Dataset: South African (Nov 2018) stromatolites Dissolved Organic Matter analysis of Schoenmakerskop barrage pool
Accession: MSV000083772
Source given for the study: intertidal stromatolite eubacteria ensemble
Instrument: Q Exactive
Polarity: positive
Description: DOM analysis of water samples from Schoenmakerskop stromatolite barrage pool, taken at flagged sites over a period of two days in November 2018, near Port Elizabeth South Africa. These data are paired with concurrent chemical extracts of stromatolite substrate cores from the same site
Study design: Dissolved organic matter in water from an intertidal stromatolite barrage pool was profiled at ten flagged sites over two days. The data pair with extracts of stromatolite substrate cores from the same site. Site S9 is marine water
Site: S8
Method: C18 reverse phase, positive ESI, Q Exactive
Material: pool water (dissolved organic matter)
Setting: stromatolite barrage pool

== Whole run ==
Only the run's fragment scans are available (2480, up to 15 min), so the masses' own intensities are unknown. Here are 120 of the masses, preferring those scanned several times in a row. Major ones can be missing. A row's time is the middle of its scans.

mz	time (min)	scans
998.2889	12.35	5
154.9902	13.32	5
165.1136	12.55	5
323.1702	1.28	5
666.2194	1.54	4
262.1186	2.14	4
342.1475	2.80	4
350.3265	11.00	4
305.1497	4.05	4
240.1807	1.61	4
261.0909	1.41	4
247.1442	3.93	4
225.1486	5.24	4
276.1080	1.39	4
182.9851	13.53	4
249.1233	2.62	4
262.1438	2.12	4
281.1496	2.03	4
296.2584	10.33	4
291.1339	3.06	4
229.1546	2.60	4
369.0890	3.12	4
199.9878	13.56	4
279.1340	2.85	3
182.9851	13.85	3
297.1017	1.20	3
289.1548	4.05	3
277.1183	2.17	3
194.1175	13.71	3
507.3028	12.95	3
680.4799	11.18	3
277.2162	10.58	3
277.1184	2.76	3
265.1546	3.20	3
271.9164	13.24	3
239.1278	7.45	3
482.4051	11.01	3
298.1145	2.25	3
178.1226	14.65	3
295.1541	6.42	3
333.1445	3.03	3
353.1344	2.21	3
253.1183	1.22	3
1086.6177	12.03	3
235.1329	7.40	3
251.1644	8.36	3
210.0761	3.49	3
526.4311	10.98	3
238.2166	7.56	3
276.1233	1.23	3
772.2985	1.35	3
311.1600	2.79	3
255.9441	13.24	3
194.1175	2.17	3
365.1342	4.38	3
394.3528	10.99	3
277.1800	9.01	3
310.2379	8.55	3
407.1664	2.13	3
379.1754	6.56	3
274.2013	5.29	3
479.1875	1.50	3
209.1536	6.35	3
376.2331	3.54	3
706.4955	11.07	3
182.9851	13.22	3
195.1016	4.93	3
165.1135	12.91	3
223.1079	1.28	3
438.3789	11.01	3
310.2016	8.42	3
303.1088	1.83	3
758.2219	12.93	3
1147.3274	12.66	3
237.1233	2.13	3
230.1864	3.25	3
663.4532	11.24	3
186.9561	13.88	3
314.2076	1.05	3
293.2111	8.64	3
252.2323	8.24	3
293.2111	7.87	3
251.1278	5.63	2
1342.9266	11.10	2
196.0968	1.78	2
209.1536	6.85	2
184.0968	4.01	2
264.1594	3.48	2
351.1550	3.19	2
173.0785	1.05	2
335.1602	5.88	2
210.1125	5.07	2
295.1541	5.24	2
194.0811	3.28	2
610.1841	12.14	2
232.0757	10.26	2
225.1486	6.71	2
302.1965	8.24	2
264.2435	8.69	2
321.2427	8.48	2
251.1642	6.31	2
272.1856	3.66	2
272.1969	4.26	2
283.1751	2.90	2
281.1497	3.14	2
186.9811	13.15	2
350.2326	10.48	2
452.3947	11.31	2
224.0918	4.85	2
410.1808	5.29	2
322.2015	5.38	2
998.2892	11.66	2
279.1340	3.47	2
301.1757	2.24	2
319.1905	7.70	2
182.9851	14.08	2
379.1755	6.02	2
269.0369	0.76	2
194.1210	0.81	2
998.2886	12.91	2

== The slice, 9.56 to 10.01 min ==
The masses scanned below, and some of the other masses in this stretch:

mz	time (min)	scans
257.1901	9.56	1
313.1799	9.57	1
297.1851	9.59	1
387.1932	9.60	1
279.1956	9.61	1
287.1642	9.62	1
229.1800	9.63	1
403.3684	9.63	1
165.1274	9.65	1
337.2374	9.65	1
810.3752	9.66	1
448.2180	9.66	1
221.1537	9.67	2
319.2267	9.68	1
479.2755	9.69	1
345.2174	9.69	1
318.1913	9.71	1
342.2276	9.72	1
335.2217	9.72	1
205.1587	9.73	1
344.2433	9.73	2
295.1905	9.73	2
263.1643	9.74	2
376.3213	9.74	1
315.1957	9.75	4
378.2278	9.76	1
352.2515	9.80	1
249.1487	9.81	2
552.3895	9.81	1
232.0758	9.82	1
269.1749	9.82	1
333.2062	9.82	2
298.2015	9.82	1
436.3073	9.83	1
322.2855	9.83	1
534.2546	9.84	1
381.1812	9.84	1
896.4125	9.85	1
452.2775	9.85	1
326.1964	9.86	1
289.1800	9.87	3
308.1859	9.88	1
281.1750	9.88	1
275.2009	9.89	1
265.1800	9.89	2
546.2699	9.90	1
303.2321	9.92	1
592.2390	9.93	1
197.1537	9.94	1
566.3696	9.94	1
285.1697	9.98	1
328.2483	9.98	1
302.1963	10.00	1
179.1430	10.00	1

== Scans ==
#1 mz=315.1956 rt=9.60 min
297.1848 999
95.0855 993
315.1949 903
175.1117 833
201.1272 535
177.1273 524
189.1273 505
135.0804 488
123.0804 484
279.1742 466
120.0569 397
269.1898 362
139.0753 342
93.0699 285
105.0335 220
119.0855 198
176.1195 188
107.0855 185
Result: Ion formula C20H27O3+; adduct and structure open.
Annotated peaks: 315.1949 precursor | 297.1848 C20H25O2+ loss of H2O | 279.1742 C20H23O+ loss of 2 H2O | 269.1898 C19H25O+ loss of CH2O2 | 201.1272 C14H17O+ | 189.1273 C13H17O+ | 177.1273 C12H17O+ | 176.1195 C12H16O+• | 175.1117 C12H15O+ | 139.0753 C8H11O2+ | 135.0804 C9H11O+ | 123.0804 C8H11O+ | 120.0569 C8H8O+• | 119.0855 C9H11+ | 107.0855 C8H11+ | 105.0335 C7H5O+ | 95.0855 C7H11+ | 93.0699 C7H9+

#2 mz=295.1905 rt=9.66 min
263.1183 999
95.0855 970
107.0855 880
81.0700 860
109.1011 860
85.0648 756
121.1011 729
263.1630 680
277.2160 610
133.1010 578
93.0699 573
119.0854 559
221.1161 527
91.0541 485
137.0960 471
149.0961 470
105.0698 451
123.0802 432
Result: C17H27O4+; most likely C17H26O4 as [M+H]+. No structure assigned.
Annotated peaks: 149.0961 C10H13O+ | 137.0960 C9H13O+ | 123.0802 C8H11O+ | 119.0854 C9H11+ | 109.1011 C8H13+ | 107.0855 C8H11+ | 105.0698 C8H9+ | 95.0855 C7H11+ | 93.0699 C7H9+ | 91.0541 C7H7+ | 85.0648 C5H9O+ | 81.0700 C6H9+

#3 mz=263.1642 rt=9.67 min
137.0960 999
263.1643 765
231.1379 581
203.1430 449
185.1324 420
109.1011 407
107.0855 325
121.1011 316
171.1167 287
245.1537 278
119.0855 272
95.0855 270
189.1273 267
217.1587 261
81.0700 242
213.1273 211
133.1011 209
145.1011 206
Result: Ion formula C16H23O3+; adduct and structure open.
Annotated peaks: 263.1643 precursor | 245.1537 C16H21O2+ loss of H2O | 231.1379 C15H19O2+ loss of CH4O | 217.1587 C15H21O+ loss of CH2O2 | 213.1273 C15H17O+ | 203.1430 C14H19O+ loss of C2H4O2 | 189.1273 C13H17O+ loss of C3H6O2 | 185.1324 C14H17+ loss of C2H6O3 | 171.1167 C13H15+ loss of C3H8O3 | 145.1011 C11H13+ | 137.0960 C9H13O+ | 119.0855 C9H11+ | 109.1011 C8H13+ | 107.0855 C8H11+ | 95.0855 C7H11+ | 81.0700 C6H9+

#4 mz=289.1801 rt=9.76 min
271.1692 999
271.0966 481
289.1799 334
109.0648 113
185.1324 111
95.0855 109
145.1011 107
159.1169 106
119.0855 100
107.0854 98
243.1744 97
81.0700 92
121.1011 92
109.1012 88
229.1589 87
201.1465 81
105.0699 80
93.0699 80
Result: Ion formula C18H25O3+; adduct and structure open.
Annotated peaks: 289.1799 precursor | 271.1692 C18H23O2+ loss of H2O | 243.1744 C17H23O+ loss of CH2O2 | 229.1589 C16H21O+ loss of C2H4O2 | 185.1324 C14H17+ | 159.1169 C12H15+ | 145.1011 C11H13+ | 119.0855 C9H11+ | 109.1012 C8H13+ | 109.0648 C7H9O+ | 107.0854 C8H11+ | 105.0699 C8H9+ | 95.0855 C7H11+ | 93.0699 C7H9+ | 81.0700 C6H9+

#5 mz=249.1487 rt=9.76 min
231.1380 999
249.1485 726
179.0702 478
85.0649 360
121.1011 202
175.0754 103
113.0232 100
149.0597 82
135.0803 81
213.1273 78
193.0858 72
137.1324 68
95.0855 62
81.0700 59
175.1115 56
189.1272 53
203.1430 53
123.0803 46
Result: C15H21O3+; most likely C15H20O3 as [M+H]+. No structure assigned.
Annotated peaks: 249.1485 precursor | 231.1380 C15H19O2+ loss of H2O | 213.1273 C15H17O+ loss of 2 H2O | 203.1430 C14H19O+ loss of CH2O2 | 193.0858 C11H13O3+ loss of C4H8 | 189.1272 C13H17O+ loss of C2H4O2 | 179.0702 C10H11O3+ loss of C5H10 | 175.1115 C12H15O+ loss of C3H6O2 | 175.0754 C11H11O2+ loss of C4H10O | 149.0597 C9H9O2+ | 137.1324 C10H17+ | 135.0803 C9H11O+ | 123.0803 C8H11O+ | 113.0232 C5H5O3+ | 95.0855 C7H11+ | 85.0649 C5H9O+ | 81.0700 C6H9+

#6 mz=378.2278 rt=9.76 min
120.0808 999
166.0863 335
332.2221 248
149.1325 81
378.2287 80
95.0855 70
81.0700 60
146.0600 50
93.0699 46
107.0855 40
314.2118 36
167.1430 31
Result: C21H32NO5+; most likely C21H31NO5 as [M+H]+. No structure assigned. Likely class: Carboxylic acids and derivatives.
Annotated peaks: 378.2287 precursor | 332.2221 C20H30NO3+ loss of CH2O2 | 166.0863 C9H12NO2+ | 149.1325 C11H17+ | 146.0600 C9H8NO+ | 120.0808 C8H10N+ | 107.0855 C8H11+ | 95.0855 C7H11+ | 93.0699 C7H9+ | 81.0700 C6H9+

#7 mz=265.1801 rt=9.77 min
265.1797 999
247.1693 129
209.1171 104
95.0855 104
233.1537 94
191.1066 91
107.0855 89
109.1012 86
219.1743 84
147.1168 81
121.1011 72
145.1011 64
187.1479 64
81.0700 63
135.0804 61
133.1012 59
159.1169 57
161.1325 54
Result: Ion formula C16H25O3+; adduct and structure open.
Annotated peaks: 265.1797 precursor | 247.1693 C16H23O2+ loss of H2O | 233.1537 C15H21O2+ loss of CH4O | 219.1743 C15H23O+ loss of CH2O2 | 209.1171 C12H17O3+ loss of C4H8 | 191.1066 C12H15O2+ loss of C4H10O | 187.1479 C14H19+ loss of C2H6O3 | 161.1325 C12H17+ | 159.1169 C12H15+ | 147.1168 C11H15+ | 145.1011 C11H13+ | 135.0804 C9H11O+ | 109.1012 C8H13+ | 107.0855 C8H11+ | 95.0855 C7H11+ | 81.0700 C6H9+

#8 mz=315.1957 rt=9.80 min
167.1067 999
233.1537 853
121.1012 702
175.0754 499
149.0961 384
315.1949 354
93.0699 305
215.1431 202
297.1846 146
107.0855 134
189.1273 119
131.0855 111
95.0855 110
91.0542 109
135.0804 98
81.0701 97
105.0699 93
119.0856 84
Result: Ion formula C20H27O3+; adduct and structure open.
Annotated peaks: 315.1949 precursor | 297.1846 C20H25O2+ loss of H2O | 233.1537 C15H21O2+ loss of C5H6O | 215.1431 C15H19O+ | 189.1273 C13H17O+ | 175.0754 C11H11O2+ | 167.1067 C10H15O2+ | 149.0961 C10H13O+ | 135.0804 C9H11O+ | 131.0855 C10H11+ | 119.0856 C9H11+ | 107.0855 C8H11+ | 105.0699 C8H9+ | 95.0855 C7H11+ | 93.0699 C7H9+ | 91.0542 C7H7+ | 81.0701 C6H9+

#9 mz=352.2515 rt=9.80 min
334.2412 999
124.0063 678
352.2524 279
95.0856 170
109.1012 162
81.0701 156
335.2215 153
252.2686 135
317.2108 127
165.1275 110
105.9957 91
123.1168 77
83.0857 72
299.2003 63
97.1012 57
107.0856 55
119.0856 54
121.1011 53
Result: C17H38NO4S+; most likely C17H37NO4S as [M+H]+. No structure assigned.
Annotated peaks: 352.2524 precursor | 334.2412 C17H36NO3S+ loss of H2O | 252.2686 C17H34N+ | 165.1275 C11H17O+ | 124.0063 C2H6NO3S+ | 123.1168 C9H15+ | 119.0856 C9H11+ | 109.1012 C8H13+ | 107.0856 C8H11+ | 105.9957 C2H4NO2S+ | 97.1012 C7H13+ | 95.0856 C7H11+ | 83.0857 C6H11+ | 81.0701 C6H9+

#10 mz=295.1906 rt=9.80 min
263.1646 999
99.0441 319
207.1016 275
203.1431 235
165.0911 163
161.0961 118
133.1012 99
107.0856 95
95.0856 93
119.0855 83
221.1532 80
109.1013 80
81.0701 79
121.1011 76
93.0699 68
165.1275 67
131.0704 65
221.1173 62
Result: C17H27O4+; most likely C17H26O4 as [M+H]+. No structure assigned.
Annotated peaks: 263.1646 C16H23O3+ loss of CH4O | 221.1532 C14H21O2+ loss of C3H6O2 | 221.1173 C13H17O3+ loss of C4H10O | 207.1016 C12H15O3+ loss of C5H12O | 203.1431 C14H19O+ loss of C3H8O3 | 165.1275 C11H17O+ | 165.0911 C10H13O2+ | 161.0961 C11H13O+ | 131.0704 C6H11O3+ | 119.0855 C9H11+ | 109.1013 C8H13+ | 107.0856 C8H11+ | 99.0441 C5H7O2+ | 95.0856 C7H11+ | 93.0699 C7H9+ | 81.0701 C6H9+

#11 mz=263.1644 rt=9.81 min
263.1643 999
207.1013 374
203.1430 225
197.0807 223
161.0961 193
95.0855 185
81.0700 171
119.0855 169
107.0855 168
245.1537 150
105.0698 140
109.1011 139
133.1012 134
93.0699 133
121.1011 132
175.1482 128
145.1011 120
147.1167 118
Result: Ion formula C16H23O3+; adduct and structure open.
Annotated peaks: 263.1643 precursor | 245.1537 C16H21O2+ loss of H2O | 207.1013 C12H15O3+ loss of C4H8 | 203.1430 C14H19O+ loss of C2H4O2 | 175.1482 C13H19+ loss of C3H4O3 | 161.0961 C11H13O+ | 147.1167 C11H15+ | 145.1011 C11H13+ | 119.0855 C9H11+ | 109.1011 C8H13+ | 107.0855 C8H11+ | 105.0698 C8H9+ | 95.0855 C7H11+ | 93.0699 C7H9+ | 81.0700 C6H9+

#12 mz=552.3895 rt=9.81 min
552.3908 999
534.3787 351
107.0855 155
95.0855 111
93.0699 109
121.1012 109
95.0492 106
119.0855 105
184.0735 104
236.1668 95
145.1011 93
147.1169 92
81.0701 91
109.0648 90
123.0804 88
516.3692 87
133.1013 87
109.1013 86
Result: C31H54NO7+; most likely C31H53NO7 as [M+H]+. No structure assigned. This scan alone may not settle the call.
Annotated peaks: 552.3908 precursor | 534.3787 C31H52NO6+ loss of H2O | 516.3692 C31H50NO5+ loss of 2 H2O | 147.1169 C11H15+ | 145.1011 C11H13+ | 123.0804 C8H11O+ | 119.0855 C9H11+ | 109.1013 C8H13+ | 109.0648 C7H9O+ | 107.0855 C8H11+ | 95.0855 C7H11+ | 95.0492 C6H7O+ | 93.0699 C7H9+ | 81.0701 C6H9+

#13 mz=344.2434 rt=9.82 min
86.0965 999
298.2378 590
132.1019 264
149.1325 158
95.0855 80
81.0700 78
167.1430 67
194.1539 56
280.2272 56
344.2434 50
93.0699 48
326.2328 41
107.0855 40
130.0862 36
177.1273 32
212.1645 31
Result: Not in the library, but it fragments like 3-hydroxydecanoyl leucine (CCCCCCCC(O)CC(=O)NC(CC(C)C)C(=O)O) offset by +42.0106 = +C2H2O. So [M+H]+ of C18H33NO5. The link is tentative.
Annotated peaks: 344.2434 precursor | 326.2328 C18H32NO4+ loss of H2O | 298.2378 C17H32NO3+ loss of CH2O2 | 280.2272 C17H30NO2+ loss of CH2O2 + H2O | 177.1273 C12H17O+ | 132.1019 C6H14NO2+ | 130.0862 C6H12NO2+ | 107.0855 C8H11+ | 95.0855 C7H11+ | 93.0699 C7H9+ | 86.0965 C5H12N+ | 81.0700 C6H9+

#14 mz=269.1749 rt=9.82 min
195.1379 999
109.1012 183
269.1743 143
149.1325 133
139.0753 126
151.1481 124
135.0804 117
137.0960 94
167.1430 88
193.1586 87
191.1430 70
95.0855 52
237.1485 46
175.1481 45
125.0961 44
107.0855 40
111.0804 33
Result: C15H25O4+; most likely C15H24O4 as [M+H]+. No structure assigned.
Annotated peaks: 269.1743 precursor | 237.1485 C14H21O3+ loss of CH4O | 195.1379 C12H19O2+ loss of C3H6O2 | 193.1586 C13H21O+ loss of C2H4O3 | 191.1430 C13H19O+ loss of C2H6O3 | 175.1481 C13H19+ loss of C2H6O4 | 167.1430 C11H19O+ | 151.1481 C11H19+ | 149.1325 C11H17+ | 139.0753 C8H11O2+ | 137.0960 C9H13O+ | 135.0804 C9H11O+ | 125.0961 C8H13O+ | 109.1012 C8H13+ | 107.0855 C8H11+ | 95.0855 C7H11+

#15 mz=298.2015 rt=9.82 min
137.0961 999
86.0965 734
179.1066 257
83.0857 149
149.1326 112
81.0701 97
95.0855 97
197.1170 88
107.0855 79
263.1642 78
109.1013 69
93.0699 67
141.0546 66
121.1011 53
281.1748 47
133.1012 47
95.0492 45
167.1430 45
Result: Ion formula C16H28NO4+; adduct and structure open.
Annotated peaks: 281.1748 C16H25O4+ loss of NH3 | 263.1642 C16H23O3+ loss of H2O + NH3 | 197.1170 C11H17O3+ | 179.1066 C11H15O2+ | 167.1430 C11H19O+ | 149.1326 C11H17+ | 141.0546 C7H9O3+ | 137.0961 C9H13O+ | 109.1013 C8H13+ | 107.0855 C8H11+ | 95.0855 C7H11+ | 95.0492 C6H7O+ | 93.0699 C7H9+ | 83.0857 C6H11+ | 81.0701 C6H9+

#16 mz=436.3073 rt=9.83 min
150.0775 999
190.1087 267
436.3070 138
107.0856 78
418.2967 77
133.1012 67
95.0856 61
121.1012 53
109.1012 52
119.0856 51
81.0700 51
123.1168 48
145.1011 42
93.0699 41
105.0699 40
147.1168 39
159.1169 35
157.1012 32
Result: C26H38N5O+; most likely C26H38N5O as [M]+. No structure assigned.
Annotated peaks: 436.3070 precursor | 418.2967 C26H36N5+ loss of H2O | 190.1087 C9H12N5+ | 150.0775 C6H8N5+ | 145.1011 C11H13+ | 123.1168 C9H15+ | 119.0856 C9H11+ | 109.1012 C8H13+ | 107.0856 C8H11+ | 105.0699 C8H9+ | 95.0856 C7H11+ | 93.0699 C7H9+ | 81.0700 C6H9+

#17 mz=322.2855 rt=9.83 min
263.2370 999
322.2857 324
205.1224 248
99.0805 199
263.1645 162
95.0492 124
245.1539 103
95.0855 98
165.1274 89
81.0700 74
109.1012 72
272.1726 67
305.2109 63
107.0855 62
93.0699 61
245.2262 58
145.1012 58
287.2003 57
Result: Ion formula C19H36N3O+; adduct and structure open. This scan alone may not settle the call.
Annotated peaks: 322.2857 precursor | 263.2370 C18H31O+ loss of CH5N3 | 245.2262 C18H29+ loss of CH7N3O | 165.1274 C11H17O+ | 145.1012 C11H13+ | 109.1012 C8H13+ | 107.0855 C8H11+ | 99.0805 C6H11O+ | 95.0855 C7H11+ | 95.0492 C6H7O+ | 93.0699 C7H9+ | 81.0700 C6H9+

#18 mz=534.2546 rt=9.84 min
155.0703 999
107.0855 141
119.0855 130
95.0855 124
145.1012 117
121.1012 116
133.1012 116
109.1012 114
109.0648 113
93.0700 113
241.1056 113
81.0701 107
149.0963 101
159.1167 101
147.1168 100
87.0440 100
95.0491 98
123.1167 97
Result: C24H40NO12+; most likely C24H36O12 as [M+NH4]+. No structure assigned.
Candidates for C24H36O12 [M+NH4]+, with the chance of each: CC1CC(=O)OC(C)CC(=O)OC(C)CC(=O)OC(C)CC(=O)OC(C)CC(=O)OC(C)CC(=O)O1 37% | none of these 63%
Annotated peaks: 159.1167 C12H15+ | 155.0703 C8H11O3+ | 149.0963 C10H13O+ | 147.1168 C11H15+ | 145.1012 C11H13+ | 123.1167 C9H15+ | 119.0855 C9H11+ | 109.1012 C8H13+ | 109.0648 C7H9O+ | 107.0855 C8H11+ | 95.0855 C7H11+ | 95.0491 C6H7O+ | 93.0700 C7H9+ | 87.0440 C4H7O2+ | 81.0701 C6H9+

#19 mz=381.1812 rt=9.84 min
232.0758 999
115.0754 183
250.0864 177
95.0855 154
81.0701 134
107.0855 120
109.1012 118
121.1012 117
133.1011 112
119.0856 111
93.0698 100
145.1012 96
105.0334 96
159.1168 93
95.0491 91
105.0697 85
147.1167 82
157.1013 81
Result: [M+NH4]+ of C22H21NO4; a weak lead is CCC(COC(=O)C(C#N)=C(c1ccccc1)c1ccccc1)CC(=O)O or something close to it. Likely class: Benzene and substituted derivatives.
Candidates for C22H21NO4 [M+NH4]+, with the chance of each: CCC(COC(=O)C(C#N)=C(c1ccccc1)c1ccccc1)CC(=O)O 13% | 4-acetyloxybutyl 2-cyano-3,3-diphenylprop-2-enoate, CC(=O)OCCCCOC(=O)C(C#N)=C(c1ccccc1)c1ccccc1 6% | none of these 81%
Annotated peaks: 250.0864 C16H12NO2+ | 232.0758 C16H10NO+ | 159.1168 C12H15+ | 157.1013 C12H13+ | 147.1167 C11H15+ | 145.1012 C11H13+ | 119.0856 C9H11+ | 115.0754 C6H11O2+ | 109.1012 C8H13+ | 107.0855 C8H11+ | 105.0697 C8H9+ | 105.0334 C7H5O+ | 95.0855 C7H11+ | 95.0491 C6H7O+ | 93.0698 C7H9+ | 81.0701 C6H9+

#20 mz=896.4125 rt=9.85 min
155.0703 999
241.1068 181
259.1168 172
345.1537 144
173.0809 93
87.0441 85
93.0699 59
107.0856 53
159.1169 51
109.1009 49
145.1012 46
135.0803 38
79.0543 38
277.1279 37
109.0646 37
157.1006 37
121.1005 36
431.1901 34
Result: Tentatively CC(O)CC(=O)OC(C)CC(=O)OC(C)CC(=O)OC(C)CC(=O)OC(C)CC(=O)OC(C)CC(=O)OC(C)CC(=O)OC(C)CC(=O)OC(C)CC(=O)OC(C)CC(=O)O (C40H62O21, [M+NH4]+).
Candidates for C40H62O21 [M+NH4]+, with the chance of each: CC(O)CC(=O)OC(C)CC(=O)OC(C)CC(=O)OC(C)CC(=O)OC(C)CC(=O)OC(C)CC(=O)OC(C)CC(=O)OC(C)CC(=O)OC(C)CC(=O)OC(C)CC(=O)O 55% | none of these 45%
Annotated peaks: 345.1537 C16H25O8+ | 259.1168 C12H19O6+ | 241.1068 C12H17O5+ | 173.0809 C8H13O4+ | 159.1169 C12H15+ | 155.0703 C8H11O3+ | 145.1012 C11H13+ | 109.1009 C8H13+ | 107.0856 C8H11+ | 93.0699 C7H9+ | 87.0441 C4H7O2+

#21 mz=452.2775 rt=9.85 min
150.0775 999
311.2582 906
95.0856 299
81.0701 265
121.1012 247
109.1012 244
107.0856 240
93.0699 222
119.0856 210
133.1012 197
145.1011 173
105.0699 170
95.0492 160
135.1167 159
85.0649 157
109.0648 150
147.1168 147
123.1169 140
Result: [M+H]+ of LPE 16:1, C21H42NO7P (rule-based lipid annotation).
Annotated peaks: 311.2582 C19H35O3+ | 147.1168 C11H15+ | 145.1011 C11H13+ | 135.1167 C10H15+ | 123.1169 C9H15+ | 119.0856 C9H11+ | 109.1012 C8H13+ | 109.0648 C7H9O+ | 107.0856 C8H11+ | 105.0699 C8H9+ | 95.0856 C7H11+ | 95.0492 C6H7O+ | 93.0699 C7H9+ | 85.0649 C5H9O+ | 81.0701 C6H9+

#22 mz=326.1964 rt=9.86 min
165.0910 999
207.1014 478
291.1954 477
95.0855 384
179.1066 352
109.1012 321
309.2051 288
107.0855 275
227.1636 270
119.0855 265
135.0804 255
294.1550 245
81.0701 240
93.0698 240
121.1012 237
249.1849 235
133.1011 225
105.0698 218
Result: Tentative composition C17H28NO5+.
Annotated peaks: 249.1849 C16H25O2+ loss of CH3NO3 | 227.1636 C13H23O3+ loss of C4H5NO2 | 207.1014 C12H15O3+ | 179.1066 C11H15O2+ | 165.0910 C10H13O2+ | 135.0804 C9H11O+ | 119.0855 C9H11+ | 109.1012 C8H13+ | 107.0855 C8H11+ | 105.0698 C8H9+ | 95.0855 C7H11+ | 93.0698 C7H9+ | 81.0701 C6H9+

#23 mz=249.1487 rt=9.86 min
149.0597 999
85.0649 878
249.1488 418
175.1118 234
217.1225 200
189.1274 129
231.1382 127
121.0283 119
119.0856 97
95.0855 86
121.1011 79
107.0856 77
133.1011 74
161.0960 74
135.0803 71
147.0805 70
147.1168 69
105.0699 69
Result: Ion formula C15H21O3+; adduct and structure open.
Annotated peaks: 249.1488 precursor | 231.1382 C15H19O2+ loss of H2O | 217.1225 C14H17O2+ loss of CH4O | 189.1274 C13H17O+ loss of C2H4O2 | 175.1118 C12H15O+ loss of C3H6O2 | 161.0960 C11H13O+ loss of C4H8O2 | 149.0597 C9H9O2+ | 147.1168 C11H15+ | 147.0805 C10H11O+ | 135.0803 C9H11O+ | 121.0283 C7H5O2+ | 119.0856 C9H11+ | 107.0856 C8H11+ | 105.0699 C8H9+ | 95.0855 C7H11+ | 85.0649 C5H9O+

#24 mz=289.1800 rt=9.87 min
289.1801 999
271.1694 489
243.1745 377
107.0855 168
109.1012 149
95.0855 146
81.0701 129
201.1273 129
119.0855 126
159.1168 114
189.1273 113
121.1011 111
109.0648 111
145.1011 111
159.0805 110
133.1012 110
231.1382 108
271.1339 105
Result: Ion formula C18H25O3+; adduct and structure open.
Annotated peaks: 289.1801 precursor | 271.1694 C18H23O2+ loss of H2O | 243.1745 C17H23O+ loss of CH2O2 | 231.1382 C15H19O2+ loss of C3H6O | 201.1273 C14H17O+ loss of C4H8O2 | 189.1273 C13H17O+ | 159.1168 C12H15+ | 159.0805 C11H11O+ | 145.1011 C11H13+ | 119.0855 C9H11+ | 109.1012 C8H13+ | 109.0648 C7H9O+ | 107.0855 C8H11+ | 95.0855 C7H11+ | 81.0701 C6H9+

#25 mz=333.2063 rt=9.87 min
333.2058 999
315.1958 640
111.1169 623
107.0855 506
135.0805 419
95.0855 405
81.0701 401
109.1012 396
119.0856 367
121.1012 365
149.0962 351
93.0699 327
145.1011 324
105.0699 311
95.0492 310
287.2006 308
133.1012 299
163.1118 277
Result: Ion formula C20H29O4+; adduct and structure open.
Annotated peaks: 333.2058 precursor | 315.1958 C20H27O3+ loss of H2O | 287.2006 C19H27O2+ loss of CH2O2 | 163.1118 C11H15O+ | 149.0962 C10H13O+ | 145.1011 C11H13+ | 135.0805 C9H11O+ | 119.0856 C9H11+ | 111.1169 C8H15+ | 109.1012 C8H13+ | 107.0855 C8H11+ | 105.0699 C8H9+ | 95.0855 C7H11+ | 95.0492 C6H7O+ | 93.0699 C7H9+ | 81.0701 C6H9+

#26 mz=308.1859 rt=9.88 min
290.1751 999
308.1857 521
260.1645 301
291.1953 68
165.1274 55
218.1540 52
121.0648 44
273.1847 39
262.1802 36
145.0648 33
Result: C17H26NO4+; most likely C17H25NO4 as [M+H]+. No structure assigned.
Annotated peaks: 308.1857 precursor | 290.1751 C17H24NO3+ loss of H2O | 260.1645 C16H22NO2+ loss of CH4O2 | 218.1540 C14H20NO+ loss of C3H6O3 | 165.1274 C11H17O+ | 121.0648 C8H9O+

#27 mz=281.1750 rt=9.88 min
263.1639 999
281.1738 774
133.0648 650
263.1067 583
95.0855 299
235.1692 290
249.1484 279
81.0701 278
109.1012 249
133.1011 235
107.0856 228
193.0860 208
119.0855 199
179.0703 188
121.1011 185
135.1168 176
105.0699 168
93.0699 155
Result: Ion formula C16H25O4+; adduct and structure open.
Annotated peaks: 281.1738 precursor | 263.1639 C16H23O3+ loss of H2O | 249.1484 C15H21O3+ loss of CH4O | 235.1692 C15H23O2+ loss of CH2O2 | 193.0860 C11H13O3+ loss of C5H12O | 179.0703 C10H11O3+ | 135.1168 C10H15+ | 133.0648 C9H9O+ | 119.0855 C9H11+ | 109.1012 C8H13+ | 107.0856 C8H11+ | 105.0699 C8H9+ | 95.0855 C7H11+ | 93.0699 C7H9+ | 81.0701 C6H9+

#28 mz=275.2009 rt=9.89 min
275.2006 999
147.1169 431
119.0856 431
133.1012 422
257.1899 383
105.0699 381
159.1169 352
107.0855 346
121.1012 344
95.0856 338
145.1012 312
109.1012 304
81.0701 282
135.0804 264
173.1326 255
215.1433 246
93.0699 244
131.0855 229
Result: Ion formula C18H27O2+; adduct and structure open. Likely class: Fatty Acyls.
Annotated peaks: 275.2006 precursor | 257.1899 C18H25O+ loss of H2O | 215.1433 C15H19O+ loss of C3H8O | 173.1326 C13H17+ | 159.1169 C12H15+ | 147.1169 C11H15+ | 145.1012 C11H13+ | 135.0804 C9H11O+ | 131.0855 C10H11+ | 119.0856 C9H11+ | 109.1012 C8H13+ | 107.0855 C8H11+ | 105.0699 C8H9+ | 95.0856 C7H11+ | 93.0699 C7H9+ | 81.0701 C6H9+

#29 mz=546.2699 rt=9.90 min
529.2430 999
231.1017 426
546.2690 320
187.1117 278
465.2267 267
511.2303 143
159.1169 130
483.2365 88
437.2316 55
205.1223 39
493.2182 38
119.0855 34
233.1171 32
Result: C29H40NO9+; most likely C29H36O9 as [M+NH4]+. No structure assigned.
Annotated peaks: 546.2690 precursor | 529.2430 C29H37O9+ loss of NH3 | 483.2365 C28H35O7+ loss of CH5NO2 | 465.2267 C28H33O6+ | 437.2316 C27H33O5+ | 231.1017 C14H15O3+ | 187.1117 C13H15O+ | 159.1169 C12H15+

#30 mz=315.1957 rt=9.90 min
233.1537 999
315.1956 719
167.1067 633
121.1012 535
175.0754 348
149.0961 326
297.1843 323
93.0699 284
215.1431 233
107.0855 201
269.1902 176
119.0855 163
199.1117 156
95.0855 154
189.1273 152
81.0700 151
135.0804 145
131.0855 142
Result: Ion formula C20H27O3+; adduct and structure open.
Annotated peaks: 315.1956 precursor | 297.1843 C20H25O2+ loss of H2O | 269.1902 C19H25O+ loss of CH2O2 | 233.1537 C15H21O2+ loss of C5H6O | 215.1431 C15H19O+ | 199.1117 C14H15O+ | 189.1273 C13H17O+ | 175.0754 C11H11O2+ | 167.1067 C10H15O2+ | 149.0961 C10H13O+ | 135.0804 C9H11O+ | 131.0855 C10H11+ | 119.0855 C9H11+ | 107.0855 C8H11+ | 95.0855 C7H11+ | 93.0699 C7H9+ | 81.0700 C6H9+

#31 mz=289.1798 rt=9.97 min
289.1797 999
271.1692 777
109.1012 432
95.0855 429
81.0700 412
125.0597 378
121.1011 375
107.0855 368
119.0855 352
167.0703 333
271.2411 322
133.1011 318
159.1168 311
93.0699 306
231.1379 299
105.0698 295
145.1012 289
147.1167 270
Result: Ion formula C18H25O3+; adduct and structure open.
Annotated peaks: 289.1797 precursor | 271.1692 C18H23O2+ loss of H2O | 231.1379 C15H19O2+ loss of C3H6O | 167.0703 C9H11O3+ | 159.1168 C12H15+ | 147.1167 C11H15+ | 145.1012 C11H13+ | 125.0597 C7H9O2+ | 119.0855 C9H11+ | 109.1012 C8H13+ | 107.0855 C8H11+ | 105.0698 C8H9+ | 95.0855 C7H11+ | 93.0699 C7H9+ | 81.0700 C6H9+

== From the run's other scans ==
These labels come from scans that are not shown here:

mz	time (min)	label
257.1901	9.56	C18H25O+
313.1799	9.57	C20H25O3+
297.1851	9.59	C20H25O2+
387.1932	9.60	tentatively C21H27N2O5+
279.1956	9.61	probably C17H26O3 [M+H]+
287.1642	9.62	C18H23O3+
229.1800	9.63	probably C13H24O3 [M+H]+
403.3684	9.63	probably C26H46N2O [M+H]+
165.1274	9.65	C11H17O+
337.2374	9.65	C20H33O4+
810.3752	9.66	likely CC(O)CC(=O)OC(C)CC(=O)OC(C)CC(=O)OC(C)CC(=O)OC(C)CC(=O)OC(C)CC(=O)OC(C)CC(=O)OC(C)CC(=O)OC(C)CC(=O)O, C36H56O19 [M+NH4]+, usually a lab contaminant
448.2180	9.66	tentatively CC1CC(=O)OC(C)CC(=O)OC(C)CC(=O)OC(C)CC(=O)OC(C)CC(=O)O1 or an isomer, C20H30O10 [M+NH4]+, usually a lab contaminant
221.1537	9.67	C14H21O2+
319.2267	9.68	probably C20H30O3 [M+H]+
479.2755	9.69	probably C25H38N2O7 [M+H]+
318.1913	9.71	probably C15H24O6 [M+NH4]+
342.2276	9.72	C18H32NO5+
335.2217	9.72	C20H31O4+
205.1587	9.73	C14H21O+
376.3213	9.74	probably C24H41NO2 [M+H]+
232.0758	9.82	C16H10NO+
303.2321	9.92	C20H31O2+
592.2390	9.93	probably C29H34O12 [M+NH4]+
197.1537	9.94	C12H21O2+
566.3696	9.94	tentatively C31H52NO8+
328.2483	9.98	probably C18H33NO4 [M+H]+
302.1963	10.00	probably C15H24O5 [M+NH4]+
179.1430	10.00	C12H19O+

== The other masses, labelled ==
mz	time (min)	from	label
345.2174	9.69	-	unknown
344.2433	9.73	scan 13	probably C18H33NO5 [M+H]+
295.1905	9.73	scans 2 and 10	probably C17H26O4 [M+H]+
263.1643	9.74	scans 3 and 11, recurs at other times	C16H23O3+ (perhaps background, or a peak's tail)
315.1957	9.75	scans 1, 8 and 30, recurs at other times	C20H27O3+ (perhaps background, or a peak's tail)
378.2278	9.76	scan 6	probably C21H31NO5 [M+H]+
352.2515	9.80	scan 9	probably C17H37NO4S [M+H]+
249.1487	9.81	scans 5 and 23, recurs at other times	probably C15H20O3 [M+H]+ (perhaps background, or a peak's tail)
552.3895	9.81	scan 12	probably C31H53NO7 [M+H]+
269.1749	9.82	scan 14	probably C15H24O4 [M+H]+
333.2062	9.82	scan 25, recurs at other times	C20H29O4+ (perhaps background, or a peak's tail)
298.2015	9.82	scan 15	C16H28NO4+
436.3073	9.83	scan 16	probably C26H38N5O [M]+
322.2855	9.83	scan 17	probably C19H36N3O+
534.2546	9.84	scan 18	probably C24H36O12 [M+NH4]+
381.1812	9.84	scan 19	tentatively CCC(COC(=O)C(C#N)=C(c1ccccc1)c1ccccc1)CC(=O)O or an isomer, C22H21NO4 [M+NH4]+, usually a lab contaminant
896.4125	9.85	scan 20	tentatively CC(O)CC(=O)OC(C)CC(=O)OC(C)CC(=O)OC(C)CC(=O)OC(C)CC(=O)OC(C)CC(=O)OC(C)CC(=O)OC(C)CC(=O)OC(C)CC(=O)OC(C)CC(=O)O, C40H62O21 [M+NH4]+
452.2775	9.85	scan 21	LPE 16:1, C21H42NO7P [M+H]+
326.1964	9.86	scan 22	tentatively C17H28NO5+
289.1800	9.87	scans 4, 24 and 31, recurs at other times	C18H25O3+ (perhaps background, or a peak's tail)
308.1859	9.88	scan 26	probably C17H25NO4 [M+H]+
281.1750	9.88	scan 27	C16H25O4+
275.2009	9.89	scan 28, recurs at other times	C18H27O2+ (perhaps background, or a peak's tail)
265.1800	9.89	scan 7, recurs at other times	C16H25O3+ (perhaps background, or a peak's tail)
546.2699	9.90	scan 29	probably C29H36O9 [M+NH4]+
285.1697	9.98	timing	probably [M+H]+ of the molecule that gives 302.1963 (C15H24O5)

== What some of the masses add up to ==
- At 10.00 min, 2 masses probably come from one molecule, C15H24O5: 302.1963 [M+NH4]+ and 285.1697 [M+H]+.